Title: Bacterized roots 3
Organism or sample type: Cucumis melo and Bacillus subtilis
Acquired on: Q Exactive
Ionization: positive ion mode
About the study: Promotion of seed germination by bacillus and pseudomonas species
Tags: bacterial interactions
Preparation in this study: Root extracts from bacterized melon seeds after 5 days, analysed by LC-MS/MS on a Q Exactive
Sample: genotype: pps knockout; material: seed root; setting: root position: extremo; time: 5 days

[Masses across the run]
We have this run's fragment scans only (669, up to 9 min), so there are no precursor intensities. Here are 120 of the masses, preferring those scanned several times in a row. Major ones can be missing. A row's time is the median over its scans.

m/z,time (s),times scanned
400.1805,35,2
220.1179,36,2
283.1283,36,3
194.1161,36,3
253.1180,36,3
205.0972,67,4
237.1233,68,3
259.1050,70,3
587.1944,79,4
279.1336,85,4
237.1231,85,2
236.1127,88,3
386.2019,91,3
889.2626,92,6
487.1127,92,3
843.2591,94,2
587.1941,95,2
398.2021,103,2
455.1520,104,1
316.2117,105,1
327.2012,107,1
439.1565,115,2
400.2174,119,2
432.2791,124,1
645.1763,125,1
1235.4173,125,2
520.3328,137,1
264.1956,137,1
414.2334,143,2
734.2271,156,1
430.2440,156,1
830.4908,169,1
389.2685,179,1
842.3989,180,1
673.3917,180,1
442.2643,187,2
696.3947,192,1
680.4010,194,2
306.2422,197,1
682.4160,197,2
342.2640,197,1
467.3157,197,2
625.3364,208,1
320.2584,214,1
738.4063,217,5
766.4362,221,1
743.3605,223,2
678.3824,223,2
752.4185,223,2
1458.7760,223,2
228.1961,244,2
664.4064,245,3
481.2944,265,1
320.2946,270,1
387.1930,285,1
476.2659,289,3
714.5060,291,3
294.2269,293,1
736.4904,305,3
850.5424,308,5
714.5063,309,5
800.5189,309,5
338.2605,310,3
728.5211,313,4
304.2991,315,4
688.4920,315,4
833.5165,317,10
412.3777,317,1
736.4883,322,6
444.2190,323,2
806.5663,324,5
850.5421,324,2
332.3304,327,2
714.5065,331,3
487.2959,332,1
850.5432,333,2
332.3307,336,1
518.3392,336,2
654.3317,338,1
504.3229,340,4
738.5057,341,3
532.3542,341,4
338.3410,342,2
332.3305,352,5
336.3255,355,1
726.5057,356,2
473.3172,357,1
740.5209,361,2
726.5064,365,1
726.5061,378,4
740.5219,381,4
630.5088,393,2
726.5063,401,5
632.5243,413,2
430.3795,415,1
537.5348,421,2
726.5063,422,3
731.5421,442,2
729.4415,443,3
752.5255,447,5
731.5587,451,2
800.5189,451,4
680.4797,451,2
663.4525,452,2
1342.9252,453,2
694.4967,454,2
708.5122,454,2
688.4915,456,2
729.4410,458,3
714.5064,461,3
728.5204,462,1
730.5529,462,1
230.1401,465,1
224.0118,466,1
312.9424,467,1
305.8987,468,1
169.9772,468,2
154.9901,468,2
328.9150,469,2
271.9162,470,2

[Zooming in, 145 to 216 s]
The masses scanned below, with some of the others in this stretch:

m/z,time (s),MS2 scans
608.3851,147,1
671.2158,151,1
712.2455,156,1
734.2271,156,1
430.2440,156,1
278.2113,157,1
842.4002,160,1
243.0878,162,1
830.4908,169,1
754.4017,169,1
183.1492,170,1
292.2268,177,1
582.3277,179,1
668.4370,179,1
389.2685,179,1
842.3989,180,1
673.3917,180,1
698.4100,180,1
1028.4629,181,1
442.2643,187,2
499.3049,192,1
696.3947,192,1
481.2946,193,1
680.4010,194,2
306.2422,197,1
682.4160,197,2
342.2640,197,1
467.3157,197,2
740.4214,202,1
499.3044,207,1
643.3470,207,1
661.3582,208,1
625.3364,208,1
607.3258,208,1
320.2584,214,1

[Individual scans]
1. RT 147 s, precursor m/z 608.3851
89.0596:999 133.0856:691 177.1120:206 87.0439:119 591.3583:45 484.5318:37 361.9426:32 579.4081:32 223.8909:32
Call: Tentative: HO-PEG13-OH (C26H54O14, [M+NH4]+), OCCOCCOCCOCCOCCOCCOCCOCCOCCOCCOCCOCCOCCO, or a close isomer.
Annotated peaks:
87.0439 C4H7O2+
89.0596 C4H9O2+
133.0856 C6H13O3+
177.1120 C8H17O4+

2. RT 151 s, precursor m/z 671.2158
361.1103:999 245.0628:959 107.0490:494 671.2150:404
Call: Likely formula C28H40O17 ([M+Na]+, ion C28H40NaO17+).
Annotated peaks:
107.0490 C7H7O+
245.0628 C8H14NaO7+
361.1103 C13H22NaO10+
671.2150 precursor

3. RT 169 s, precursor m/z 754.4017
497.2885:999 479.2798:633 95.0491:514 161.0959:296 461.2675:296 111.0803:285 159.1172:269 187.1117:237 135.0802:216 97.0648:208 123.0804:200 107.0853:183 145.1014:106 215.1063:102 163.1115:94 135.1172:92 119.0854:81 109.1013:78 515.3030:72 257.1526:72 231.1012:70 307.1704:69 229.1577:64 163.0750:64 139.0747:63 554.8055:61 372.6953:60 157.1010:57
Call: Tentative composition C38H60NO14+.
Annotated peaks:
95.0491 C6H7O+
97.0648 C6H9O+
107.0853 C8H11+
109.1013 C8H13+
111.0803 C7H11O+
119.0854 C9H11+
123.0804 C8H11O+
135.0802 C9H11O+
135.1172 C10H15+
139.0747 C8H11O2+
145.1014 C11H13+
157.1010 C12H13+
159.1172 C12H15+
161.0959 C11H13O+
163.0750 C10H11O2+
163.1115 C11H15O+
187.1117 C13H15O+
215.1063 C14H15O2+
229.1577 C16H21O+
231.1012 C14H15O3+
257.1526 C17H21O2+
497.2885 C30H41O6+

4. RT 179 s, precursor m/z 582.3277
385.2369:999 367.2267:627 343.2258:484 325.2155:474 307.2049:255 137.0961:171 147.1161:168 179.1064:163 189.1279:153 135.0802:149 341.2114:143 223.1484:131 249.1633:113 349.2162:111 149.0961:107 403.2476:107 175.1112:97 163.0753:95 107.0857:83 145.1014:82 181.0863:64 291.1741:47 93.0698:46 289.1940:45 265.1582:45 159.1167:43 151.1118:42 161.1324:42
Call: Tentatively CC(=O)C1C(O)CC2(C)C3CC=C4C(CC(OC5OC(CO)C(O)C(O)C5O)C(=O)C4(C)C)C3(C)C(=O)CC12C or a related isomer (C30H44O10, [M+NH4]+). Class: Steroids and steroid derivatives.
Chance of each structure for C30H44O10 [M+NH4]+:
CC(=O)C1C(O)CC2(C)C3CC=C4C(CC(OC5OC(CO)C(O)C(O)C5O)C(=O)C4(C)C)C3(C)C(=O)CC12C (0.39)
other (0.61)
Annotated peaks:
93.0698 C7H9+
107.0857 C8H11+
135.0802 C9H11O+
137.0961 C9H13O+
145.1014 C11H13+
147.1161 C11H15+
149.0961 C10H13O+
151.1118 C10H15O+
159.1167 C12H15+
161.1324 C12H17+
163.0753 C10H11O2+
175.1112 C12H15O+
179.1064 C11H15O2+
181.0863 C10H13O3+
189.1279 C13H17O+
223.1484 C17H19+
249.1633 C19H21+
265.1582 C19H21O+
289.1940 C22H25+
291.1741 C21H23O+
307.2049 C22H27O+
325.2155 C22H29O2+
341.2114 C22H29O3+
343.2258 C22H31O3+
385.2369 C24H33O4+
403.2476 C24H35O5+

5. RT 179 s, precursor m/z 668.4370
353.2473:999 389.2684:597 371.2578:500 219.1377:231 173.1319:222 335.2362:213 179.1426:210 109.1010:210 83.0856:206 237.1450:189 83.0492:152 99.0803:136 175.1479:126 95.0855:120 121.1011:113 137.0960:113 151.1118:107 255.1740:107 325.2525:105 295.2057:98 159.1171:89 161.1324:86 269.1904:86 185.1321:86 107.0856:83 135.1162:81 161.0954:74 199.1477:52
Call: Likely formula C36H58O10 ([M+NH4]+, ion C36H62NO10+).
Annotated peaks:
83.0492 C5H7O+
83.0856 C6H11+
95.0855 C7H11+
99.0803 C6H11O+
107.0856 C8H11+
109.1010 C8H13+
121.1011 C9H13+
135.1162 C10H15+
137.0960 C9H13O+
151.1118 C10H15O+
159.1171 C12H15+
161.0954 C11H13O+
161.1324 C12H17+
173.1319 C13H17+
175.1479 C13H19+
179.1426 C12H19O+
185.1321 C14H17+
199.1477 C15H19+
219.1377 C14H19O2+
255.1740 C18H23O+
269.1904 C19H25O+
295.2057 C21H27O+
325.2525 C23H33O+
335.2362 C24H31O+
353.2473 C24H33O2+
371.2578 C24H35O3+
389.2684 C24H37O4+

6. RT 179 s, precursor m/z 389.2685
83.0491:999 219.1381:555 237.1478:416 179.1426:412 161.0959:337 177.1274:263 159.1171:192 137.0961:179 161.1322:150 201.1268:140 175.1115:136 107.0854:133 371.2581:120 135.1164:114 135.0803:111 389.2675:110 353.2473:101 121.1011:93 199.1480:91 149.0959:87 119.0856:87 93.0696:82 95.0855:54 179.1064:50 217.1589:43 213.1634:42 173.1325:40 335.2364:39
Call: Ion formula C24H37O4+; adduct and structure open.
Annotated peaks:
83.0491 C5H7O+
93.0696 C7H9+
95.0855 C7H11+
107.0854 C8H11+
119.0856 C9H11+
121.1011 C9H13+
135.0803 C9H11O+
135.1164 C10H15+
137.0961 C9H13O+
149.0959 C10H13O+
159.1171 C12H15+
161.0959 C11H13O+
161.1322 C12H17+
173.1325 C13H17+
175.1115 C12H15O+
177.1274 C12H17O+
179.1064 C11H15O2+
179.1426 C12H19O+
199.1480 C15H19+
201.1268 C14H17O+
213.1634 C16H21+
217.1589 C15H21O+
219.1381 C14H19O2+
237.1478 C14H21O3+
353.2473 C24H33O2+
371.2581 C24H35O3+
389.2675 precursor

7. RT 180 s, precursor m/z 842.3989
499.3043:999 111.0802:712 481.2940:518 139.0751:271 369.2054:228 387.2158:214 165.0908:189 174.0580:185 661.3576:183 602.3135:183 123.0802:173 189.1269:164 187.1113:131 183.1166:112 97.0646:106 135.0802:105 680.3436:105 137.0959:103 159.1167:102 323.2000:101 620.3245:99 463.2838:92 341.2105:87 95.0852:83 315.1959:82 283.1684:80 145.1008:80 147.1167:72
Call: Tentative composition C41H64NO15S+.
Annotated peaks:
95.0852 C7H11+
97.0646 C6H9O+
111.0802 C7H11O+
123.0802 C8H11O+
135.0802 C9H11O+
137.0959 C9H13O+
139.0751 C8H11O2+
145.1008 C11H13+
147.1167 C11H15+
159.1167 C12H15+
165.0908 C10H13O2+
174.0580 C7H12NO2S+
183.1166 C14H15+
187.1113 C13H15O+
189.1269 C13H17O+
283.1684 C19H23O2+
315.1959 C20H27O3+
323.2000 C22H27O2+
341.2105 C22H29O3+
369.2054 C23H29O4+
387.2158 C23H31O5+
463.2838 C30H39O4+
481.2940 C30H41O5+
499.3043 C30H43O6+
602.3135 C33H48NO7S+

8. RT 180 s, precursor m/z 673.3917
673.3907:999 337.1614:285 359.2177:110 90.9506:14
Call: Comes out with scan 5, and together they fit one molecule, C36H58O10, as [M+NH4]+ there and [M+Na]+ here. So this ion is probably C36H58NaO10+.
Annotated peaks:
337.1614 C16H26NaO6+
359.2177 C20H32NaO4+
673.3907 precursor

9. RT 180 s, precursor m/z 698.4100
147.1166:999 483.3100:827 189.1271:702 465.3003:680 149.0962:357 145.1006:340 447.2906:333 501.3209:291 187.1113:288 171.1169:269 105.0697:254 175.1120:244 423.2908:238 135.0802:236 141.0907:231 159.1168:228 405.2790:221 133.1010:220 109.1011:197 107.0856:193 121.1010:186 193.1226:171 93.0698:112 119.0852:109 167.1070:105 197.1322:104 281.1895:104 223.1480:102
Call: Tentatively CC(C)(O)CCC(=O)C(C)(O)C1C(O)CC2(C)C3CC=C4C(CC(OC5OC(CO)C(O)C(O)C5O)C(=O)C4(C)C)C3(C)C(=O)CC12C or a related isomer (C36H56O12, [M+NH4]+).
Chance of each structure for C36H56O12 [M+NH4]+:
CC(C)(O)CCC(=O)C(C)(O)C1C(O)CC2(C)C3CC=C4C(CC(OC5OC(CO)C(O)C(O)C5O)C(=O)C4(C)C)C3(C)C(=O)CC12C (0.12)
CC1(C)C(=O)C(OC2OC(CO)C(O)C(O)C2O)CC2C1=CCC1C2(C)C(=O)CC2(C)C(C3(C)OC(C(C)(C)O)CC3O)C(O)CC12C (0.03)
other (0.85)
Annotated peaks:
93.0698 C7H9+
105.0697 C8H9+
107.0856 C8H11+
109.1011 C8H13+
119.0852 C9H11+
121.1010 C9H13+
133.1010 C10H13+
135.0802 C9H11O+
141.0907 C8H13O2+
145.1006 C11H13+
147.1166 C11H15+
149.0962 C10H13O+
159.1168 C12H15+
167.1070 C10H15O2+
171.1169 C13H15+
175.1120 C12H15O+
187.1113 C13H15O+
189.1271 C13H17O+
193.1226 C12H17O2+
197.1322 C15H17+
223.1480 C17H19+
281.1895 C20H25O+
501.3209 C30H45O6+

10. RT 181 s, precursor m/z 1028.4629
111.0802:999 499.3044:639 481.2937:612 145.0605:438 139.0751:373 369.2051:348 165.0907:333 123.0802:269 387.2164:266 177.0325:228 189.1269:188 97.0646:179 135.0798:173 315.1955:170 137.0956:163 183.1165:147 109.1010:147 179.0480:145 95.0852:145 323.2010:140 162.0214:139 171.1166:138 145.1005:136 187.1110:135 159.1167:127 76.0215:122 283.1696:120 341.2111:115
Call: Likely formula C48H73N3O19S ([M+H]+, ion C48H74N3O19S+). Class: Steroids and steroid derivatives.
Annotated peaks:
76.0215 C2H6NS+
95.0852 C7H11+
97.0646 C6H9O+
109.1010 C8H13+
111.0802 C7H11O+
123.0802 C8H11O+
135.0798 C9H11O+
137.0956 C9H13O+
139.0751 C8H11O2+
145.0605 C5H9N2O3+
145.1005 C11H13+
159.1167 C12H15+
162.0214 C5H8NO3S+
165.0907 C10H13O2+
171.1166 C13H15+
183.1165 C14H15+
187.1110 C13H15O+
189.1269 C13H17O+
283.1696 C19H23O2+
315.1955 C20H27O3+
323.2010 C22H27O2+

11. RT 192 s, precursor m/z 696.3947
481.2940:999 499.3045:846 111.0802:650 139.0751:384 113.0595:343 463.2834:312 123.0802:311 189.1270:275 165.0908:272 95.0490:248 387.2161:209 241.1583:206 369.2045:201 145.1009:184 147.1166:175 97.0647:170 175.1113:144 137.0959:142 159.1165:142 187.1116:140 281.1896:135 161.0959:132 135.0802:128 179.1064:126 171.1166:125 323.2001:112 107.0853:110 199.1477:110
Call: Tentative: arvenin III (C36H54O12, [M+NH4]+), CC(C)(O)C=CC(=O)C(C)(O)C1C(O)CC2(C)C3CC=C4C(CC(OC5OC(CO)C(O)C(O)C5O)C(=O)C4(C)C)C3(C)C(=O)CC12C, or a close isomer.
Annotated peaks:
95.0490 C6H7O+
97.0647 C6H9O+
107.0853 C8H11+
111.0802 C7H11O+
113.0595 C6H9O2+
123.0802 C8H11O+
135.0802 C9H11O+
137.0959 C9H13O+
139.0751 C8H11O2+
145.1009 C11H13+
147.1166 C11H15+
159.1165 C12H15+
161.0959 C11H13O+
171.1166 C13H15+
175.1113 C12H15O+
187.1116 C13H15O+
189.1270 C13H17O+
199.1477 C15H19+
241.1583 C17H21O+
369.2045 C23H29O4+
387.2161 C23H31O5+
499.3045 C30H43O6+

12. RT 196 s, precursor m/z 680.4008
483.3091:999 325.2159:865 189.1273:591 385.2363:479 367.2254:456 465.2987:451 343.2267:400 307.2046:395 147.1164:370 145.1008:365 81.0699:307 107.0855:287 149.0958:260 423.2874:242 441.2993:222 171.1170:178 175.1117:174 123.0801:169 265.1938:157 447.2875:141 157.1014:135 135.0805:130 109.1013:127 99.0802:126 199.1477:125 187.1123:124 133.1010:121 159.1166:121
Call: Likely formula C36H54O11 ([M+NH4]+, ion C36H58NO11+). Class: Steroids and steroid derivatives.
Annotated peaks:
81.0699 C6H9+
99.0802 C6H11O+
107.0855 C8H11+
109.1013 C8H13+
123.0801 C8H11O+
133.1010 C10H13+
135.0805 C9H11O+
145.1008 C11H13+
147.1164 C11H15+
149.0958 C10H13O+
157.1014 C12H13+
159.1166 C12H15+
171.1170 C13H15+
175.1117 C12H15O+
187.1123 C13H15O+
189.1273 C13H17O+
199.1477 C15H19+
265.1938 C20H25+
307.2046 C22H27O+
325.2159 C22H29O2+
343.2267 C22H31O3+
367.2254 C24H31O3+
385.2363 C24H33O4+
423.2874 C28H39O3+
441.2993 C28H41O4+
483.3091 C30H43O5+

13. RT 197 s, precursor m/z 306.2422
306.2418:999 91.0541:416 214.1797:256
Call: Ion formula C19H32NO2+; adduct and structure open.
Annotated peaks:
91.0541 C7H7+
214.1797 C12H24NO2+
306.2418 precursor

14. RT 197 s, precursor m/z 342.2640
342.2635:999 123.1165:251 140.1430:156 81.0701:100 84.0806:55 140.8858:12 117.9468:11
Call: Ion formula C19H36NO4+; adduct and structure open. Class: Fatty Acyls.
Annotated peaks:
81.0701 C6H9+
84.0806 C5H10N+
123.1165 C9H15+
140.1430 C9H18N+
342.2635 precursor

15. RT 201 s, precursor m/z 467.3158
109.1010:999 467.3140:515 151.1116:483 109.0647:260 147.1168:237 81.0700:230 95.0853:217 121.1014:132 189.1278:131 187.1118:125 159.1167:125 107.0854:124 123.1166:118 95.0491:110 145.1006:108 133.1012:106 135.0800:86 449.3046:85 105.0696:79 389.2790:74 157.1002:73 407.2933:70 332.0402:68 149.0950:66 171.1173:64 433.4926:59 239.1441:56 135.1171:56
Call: Ion formula C30H43O4+; adduct and structure open.
Annotated peaks:
81.0700 C6H9+
95.0491 C6H7O+
95.0853 C7H11+
105.0696 C8H9+
107.0854 C8H11+
109.0647 C7H9O+
109.1010 C8H13+
121.1014 C9H13+
123.1166 C9H15+
133.1012 C10H13+
135.0800 C9H11O+
135.1171 C10H15+
145.1006 C11H13+
147.1168 C11H15+
149.0950 C10H13O+
151.1116 C10H15O+
157.1002 C12H13+
159.1167 C12H15+
171.1173 C13H15+
187.1118 C13H15O+
189.1278 C13H17O+
407.2933 C28H39O2+
449.3046 C30H41O3+
467.3140 precursor

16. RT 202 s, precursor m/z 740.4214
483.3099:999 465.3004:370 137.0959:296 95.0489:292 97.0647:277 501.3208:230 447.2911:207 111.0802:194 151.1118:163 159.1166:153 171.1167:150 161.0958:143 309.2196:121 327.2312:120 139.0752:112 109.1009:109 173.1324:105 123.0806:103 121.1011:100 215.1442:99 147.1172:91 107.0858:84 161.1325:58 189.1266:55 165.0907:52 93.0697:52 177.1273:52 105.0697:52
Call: Likely formula C38H58O13 ([M+NH4]+, ion C38H62NO13+).
Chance of each structure for C38H58O13 [M+NH4]+:
CC(=O)OC(C)(C)C=CC(=O)C(C)(O)C1C(O)CC2(C)C3CC=C4C(CC(OC5OC(CO)C(O)C(O)C5O)C(O)C4(C)C)C3(C)C(=O)CC12C (0.20)
other (0.80)
Annotated peaks:
93.0697 C7H9+
95.0489 C6H7O+
97.0647 C6H9O+
105.0697 C8H9+
107.0858 C8H11+
109.1009 C8H13+
111.0802 C7H11O+
121.1011 C9H13+
123.0806 C8H11O+
137.0959 C9H13O+
139.0752 C8H11O2+
147.1172 C11H15+
151.1118 C10H15O+
159.1166 C12H15+
161.0958 C11H13O+
161.1325 C12H17+
165.0907 C10H13O2+
171.1167 C13H15+
173.1324 C13H17+
177.1273 C12H17O+
189.1266 C13H17O+
309.2196 C22H29O+
327.2312 C22H31O2+
483.3099 C30H43O5+
501.3208 C30H45O6+

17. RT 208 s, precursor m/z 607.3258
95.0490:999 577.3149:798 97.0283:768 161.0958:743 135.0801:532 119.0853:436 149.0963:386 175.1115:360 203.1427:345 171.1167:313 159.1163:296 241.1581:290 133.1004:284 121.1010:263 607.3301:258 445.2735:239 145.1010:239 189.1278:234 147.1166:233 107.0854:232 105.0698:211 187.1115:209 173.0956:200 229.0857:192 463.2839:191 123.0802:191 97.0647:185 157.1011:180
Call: Tentative composition C36H47O8+. Another ion of the same compound would help confirm this.
Annotated peaks:
95.0490 C6H7O+
97.0283 C5H5O2+
97.0647 C6H9O+
105.0698 C8H9+
107.0854 C8H11+
119.0853 C9H11+
121.1010 C9H13+
123.0802 C8H11O+
133.1004 C10H13+
135.0801 C9H11O+
145.1010 C11H13+
147.1166 C11H15+
149.0963 C10H13O+
157.1011 C12H13+
159.1163 C12H15+
161.0958 C11H13O+
171.1167 C13H15+
173.0956 C12H13O+
175.1115 C12H15O+
187.1115 C13H15O+
189.1278 C13H17O+
203.1427 C14H19O+
229.0857 C14H13O3+
241.1581 C17H21O+
445.2735 C30H37O3+
463.2839 C30H39O4+
577.3149 C35H45O7+
607.3301 precursor

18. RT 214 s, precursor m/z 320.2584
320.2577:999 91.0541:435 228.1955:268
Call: Likely formula C20H34NO2 ([M]+, ion C20H34NO2+).
Chance of each structure for C20H34NO2 [M]+:
C[N+](C)(CCCCCCCCCCC(=O)O)Cc1ccccc1 (in silico) (0.14)
other (0.86)
Annotated peaks:
91.0541 C7H7+
228.1955 C13H26NO2+
320.2577 precursor

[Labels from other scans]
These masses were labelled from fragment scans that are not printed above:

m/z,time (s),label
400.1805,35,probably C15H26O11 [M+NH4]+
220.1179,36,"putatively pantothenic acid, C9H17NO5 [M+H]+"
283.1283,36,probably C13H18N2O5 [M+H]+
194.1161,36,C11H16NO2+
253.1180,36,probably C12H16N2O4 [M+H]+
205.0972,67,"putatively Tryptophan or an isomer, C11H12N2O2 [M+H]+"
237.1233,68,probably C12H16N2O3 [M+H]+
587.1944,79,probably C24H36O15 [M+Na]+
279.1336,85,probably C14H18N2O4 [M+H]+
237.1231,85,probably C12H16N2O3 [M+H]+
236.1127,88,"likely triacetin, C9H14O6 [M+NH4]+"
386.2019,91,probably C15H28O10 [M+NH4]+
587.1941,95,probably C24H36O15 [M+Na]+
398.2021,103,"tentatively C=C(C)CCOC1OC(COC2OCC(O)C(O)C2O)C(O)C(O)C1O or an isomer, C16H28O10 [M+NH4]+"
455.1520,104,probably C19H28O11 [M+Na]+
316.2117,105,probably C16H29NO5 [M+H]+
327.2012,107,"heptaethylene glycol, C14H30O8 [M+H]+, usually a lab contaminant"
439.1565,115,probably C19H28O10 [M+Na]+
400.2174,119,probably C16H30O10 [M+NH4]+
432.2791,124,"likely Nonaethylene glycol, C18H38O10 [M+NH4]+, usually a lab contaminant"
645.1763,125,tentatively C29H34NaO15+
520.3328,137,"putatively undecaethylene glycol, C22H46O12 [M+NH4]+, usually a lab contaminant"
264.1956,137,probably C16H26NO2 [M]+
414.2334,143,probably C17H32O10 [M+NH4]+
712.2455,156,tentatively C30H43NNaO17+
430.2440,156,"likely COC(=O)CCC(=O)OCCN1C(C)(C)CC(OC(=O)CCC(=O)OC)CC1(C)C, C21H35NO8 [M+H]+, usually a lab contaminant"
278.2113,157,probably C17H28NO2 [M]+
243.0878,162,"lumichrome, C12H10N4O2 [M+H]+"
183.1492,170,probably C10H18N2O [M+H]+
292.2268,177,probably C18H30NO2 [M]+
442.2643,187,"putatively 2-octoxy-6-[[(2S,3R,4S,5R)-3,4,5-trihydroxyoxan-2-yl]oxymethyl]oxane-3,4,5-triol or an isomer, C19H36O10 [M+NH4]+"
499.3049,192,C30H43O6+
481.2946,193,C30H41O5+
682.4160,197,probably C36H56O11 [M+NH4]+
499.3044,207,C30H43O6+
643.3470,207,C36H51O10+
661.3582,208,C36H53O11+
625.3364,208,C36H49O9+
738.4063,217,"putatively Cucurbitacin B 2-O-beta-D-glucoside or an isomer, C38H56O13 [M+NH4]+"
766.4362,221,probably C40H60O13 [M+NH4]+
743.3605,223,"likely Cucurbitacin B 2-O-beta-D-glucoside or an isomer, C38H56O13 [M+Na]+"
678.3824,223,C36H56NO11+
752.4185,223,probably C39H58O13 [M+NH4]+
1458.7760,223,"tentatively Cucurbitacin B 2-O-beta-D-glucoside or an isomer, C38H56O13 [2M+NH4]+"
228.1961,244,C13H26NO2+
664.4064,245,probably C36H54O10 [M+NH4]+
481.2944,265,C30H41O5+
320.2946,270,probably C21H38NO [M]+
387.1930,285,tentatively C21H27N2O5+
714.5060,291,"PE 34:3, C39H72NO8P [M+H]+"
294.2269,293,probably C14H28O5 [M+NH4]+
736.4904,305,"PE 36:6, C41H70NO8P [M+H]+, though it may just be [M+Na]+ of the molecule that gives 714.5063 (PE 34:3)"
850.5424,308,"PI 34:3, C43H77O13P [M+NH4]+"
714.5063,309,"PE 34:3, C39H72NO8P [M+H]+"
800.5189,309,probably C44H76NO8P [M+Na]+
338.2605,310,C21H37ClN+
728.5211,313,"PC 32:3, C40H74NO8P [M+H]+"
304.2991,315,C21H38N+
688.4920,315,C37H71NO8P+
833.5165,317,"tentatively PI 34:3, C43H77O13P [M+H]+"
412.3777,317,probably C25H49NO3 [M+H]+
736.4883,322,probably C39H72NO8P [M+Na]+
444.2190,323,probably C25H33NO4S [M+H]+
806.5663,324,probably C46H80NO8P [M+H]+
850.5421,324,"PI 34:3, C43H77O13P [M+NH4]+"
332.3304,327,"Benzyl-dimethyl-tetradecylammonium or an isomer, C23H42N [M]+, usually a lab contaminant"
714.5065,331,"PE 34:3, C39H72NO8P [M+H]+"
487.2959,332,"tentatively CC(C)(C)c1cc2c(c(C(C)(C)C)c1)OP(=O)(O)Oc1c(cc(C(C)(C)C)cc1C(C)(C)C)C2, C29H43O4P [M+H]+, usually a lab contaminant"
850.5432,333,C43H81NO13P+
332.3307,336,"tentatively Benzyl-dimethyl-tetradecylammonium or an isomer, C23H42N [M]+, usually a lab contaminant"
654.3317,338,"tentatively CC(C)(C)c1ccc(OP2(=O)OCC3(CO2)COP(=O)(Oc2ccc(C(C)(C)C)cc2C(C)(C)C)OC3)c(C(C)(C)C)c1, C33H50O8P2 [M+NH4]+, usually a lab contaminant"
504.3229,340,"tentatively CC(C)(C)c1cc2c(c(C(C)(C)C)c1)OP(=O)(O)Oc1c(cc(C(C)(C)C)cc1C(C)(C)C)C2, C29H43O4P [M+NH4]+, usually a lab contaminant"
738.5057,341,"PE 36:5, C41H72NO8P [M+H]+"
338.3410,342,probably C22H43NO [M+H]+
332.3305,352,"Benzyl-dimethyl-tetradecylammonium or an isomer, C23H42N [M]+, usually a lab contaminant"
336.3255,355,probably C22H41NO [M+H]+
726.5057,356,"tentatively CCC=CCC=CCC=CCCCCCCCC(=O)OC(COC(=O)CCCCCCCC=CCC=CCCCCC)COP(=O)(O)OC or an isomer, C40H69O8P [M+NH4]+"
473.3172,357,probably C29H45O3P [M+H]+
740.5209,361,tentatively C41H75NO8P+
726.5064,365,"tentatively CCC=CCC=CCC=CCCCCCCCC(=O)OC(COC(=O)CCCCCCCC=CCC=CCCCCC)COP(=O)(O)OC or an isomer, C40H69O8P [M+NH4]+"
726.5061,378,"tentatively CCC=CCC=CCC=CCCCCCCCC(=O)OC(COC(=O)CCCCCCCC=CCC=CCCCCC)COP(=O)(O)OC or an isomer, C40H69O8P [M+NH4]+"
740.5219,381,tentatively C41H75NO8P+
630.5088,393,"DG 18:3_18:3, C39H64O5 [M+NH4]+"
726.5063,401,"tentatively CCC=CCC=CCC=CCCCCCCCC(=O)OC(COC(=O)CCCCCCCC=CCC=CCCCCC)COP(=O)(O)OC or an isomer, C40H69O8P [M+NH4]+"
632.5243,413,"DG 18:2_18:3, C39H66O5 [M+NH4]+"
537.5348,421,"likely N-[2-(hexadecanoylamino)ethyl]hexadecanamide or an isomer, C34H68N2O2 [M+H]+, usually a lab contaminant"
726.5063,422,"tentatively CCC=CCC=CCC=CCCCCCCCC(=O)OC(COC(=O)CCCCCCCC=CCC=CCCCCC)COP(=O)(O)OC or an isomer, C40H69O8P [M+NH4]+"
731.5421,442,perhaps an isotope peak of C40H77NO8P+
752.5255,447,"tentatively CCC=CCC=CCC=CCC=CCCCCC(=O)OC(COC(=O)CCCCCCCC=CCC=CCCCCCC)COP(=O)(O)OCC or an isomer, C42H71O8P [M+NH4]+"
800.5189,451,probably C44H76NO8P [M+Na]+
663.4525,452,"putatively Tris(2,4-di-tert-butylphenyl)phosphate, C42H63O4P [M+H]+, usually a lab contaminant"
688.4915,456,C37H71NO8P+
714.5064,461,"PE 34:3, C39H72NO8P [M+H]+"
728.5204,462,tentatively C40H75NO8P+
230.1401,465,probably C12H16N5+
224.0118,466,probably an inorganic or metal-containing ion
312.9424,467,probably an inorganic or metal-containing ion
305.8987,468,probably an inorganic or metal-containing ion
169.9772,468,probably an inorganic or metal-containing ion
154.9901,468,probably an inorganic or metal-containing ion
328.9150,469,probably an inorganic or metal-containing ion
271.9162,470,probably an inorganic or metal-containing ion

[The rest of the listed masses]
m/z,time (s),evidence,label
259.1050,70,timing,probably [M+Na]+ of the molecule that gives 237.1233 (C12H16N2O3)
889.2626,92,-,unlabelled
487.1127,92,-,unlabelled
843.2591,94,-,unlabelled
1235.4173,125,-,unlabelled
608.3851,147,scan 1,"tentatively HO-PEG13-OH or an isomer, C26H54O14 [M+NH4]+, usually a lab contaminant"
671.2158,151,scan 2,probably C28H40O17 [M+Na]+
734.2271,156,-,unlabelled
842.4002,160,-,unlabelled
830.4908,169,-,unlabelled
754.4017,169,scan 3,tentatively C38H60NO14+
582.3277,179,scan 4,"tentatively CC(=O)C1C(O)CC2(C)C3CC=C4C(CC(OC5OC(CO)C(O)C(O)C5O)C(=O)C4(C)C)C3(C)C(=O)CC12C or an isomer, C30H44O10 [M+NH4]+"
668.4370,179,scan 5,probably C36H58O10 [M+NH4]+
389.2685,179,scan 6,C24H37O4+
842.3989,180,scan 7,tentatively C41H64NO15S+
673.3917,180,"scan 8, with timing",probably [M+Na]+ of the molecule that gives 668.4370 (C36H58O10)
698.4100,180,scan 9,"tentatively CC(C)(O)CCC(=O)C(C)(O)C1C(O)CC2(C)C3CC=C4C(CC(OC5OC(CO)C(O)C(O)C5O)C(=O)C4(C)C)C3(C)C(=O)CC12C or an isomer, C36H56O12 [M+NH4]+"
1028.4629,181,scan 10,probably C48H73N3O19S [M+H]+
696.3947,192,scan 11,"tentatively arvenin III or an isomer, C36H54O12 [M+NH4]+"
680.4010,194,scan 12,probably C36H54O11 [M+NH4]+
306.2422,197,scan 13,C19H32NO2+
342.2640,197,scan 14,C19H36NO4+
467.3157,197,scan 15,C30H43O4+
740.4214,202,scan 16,probably C38H58O13 [M+NH4]+
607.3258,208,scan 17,tentatively C36H47O8+
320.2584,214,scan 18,probably C20H34NO2 [M]+
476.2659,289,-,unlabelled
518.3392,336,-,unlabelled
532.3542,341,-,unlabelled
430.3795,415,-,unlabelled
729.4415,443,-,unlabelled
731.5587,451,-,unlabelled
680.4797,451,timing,"probably [M+NH4]+ of the molecule that gives 663.4525 (putatively Tris(2,4-di-tert-butylphenyl)phosphate), usually a lab contaminant"
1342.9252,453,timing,"probably [2M+NH4]+ of the molecule that gives 663.4525 (putatively Tris(2,4-di-tert-butylphenyl)phosphate), usually a lab contaminant"
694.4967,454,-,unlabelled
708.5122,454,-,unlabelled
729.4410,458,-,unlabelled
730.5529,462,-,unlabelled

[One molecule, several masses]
- At 68 s, 2 masses probably come from one molecule, C12H16N2O3: 237.1233 [M+H]+ and 259.1050 [M+Na]+.
- At 179 s, 2 masses probably come from one molecule, C36H58O10: 668.4370 [M+NH4]+ and 673.3917 [M+Na]+.
- At 452 s, 3 masses probably come from one molecule, putatively Tris(2,4-di-tert-butylphenyl)phosphate (C42H63O4P), usually a lab contaminant: 663.4525 [M+H]+, 680.4797 [M+NH4]+ and 1342.9252 [2M+NH4]+.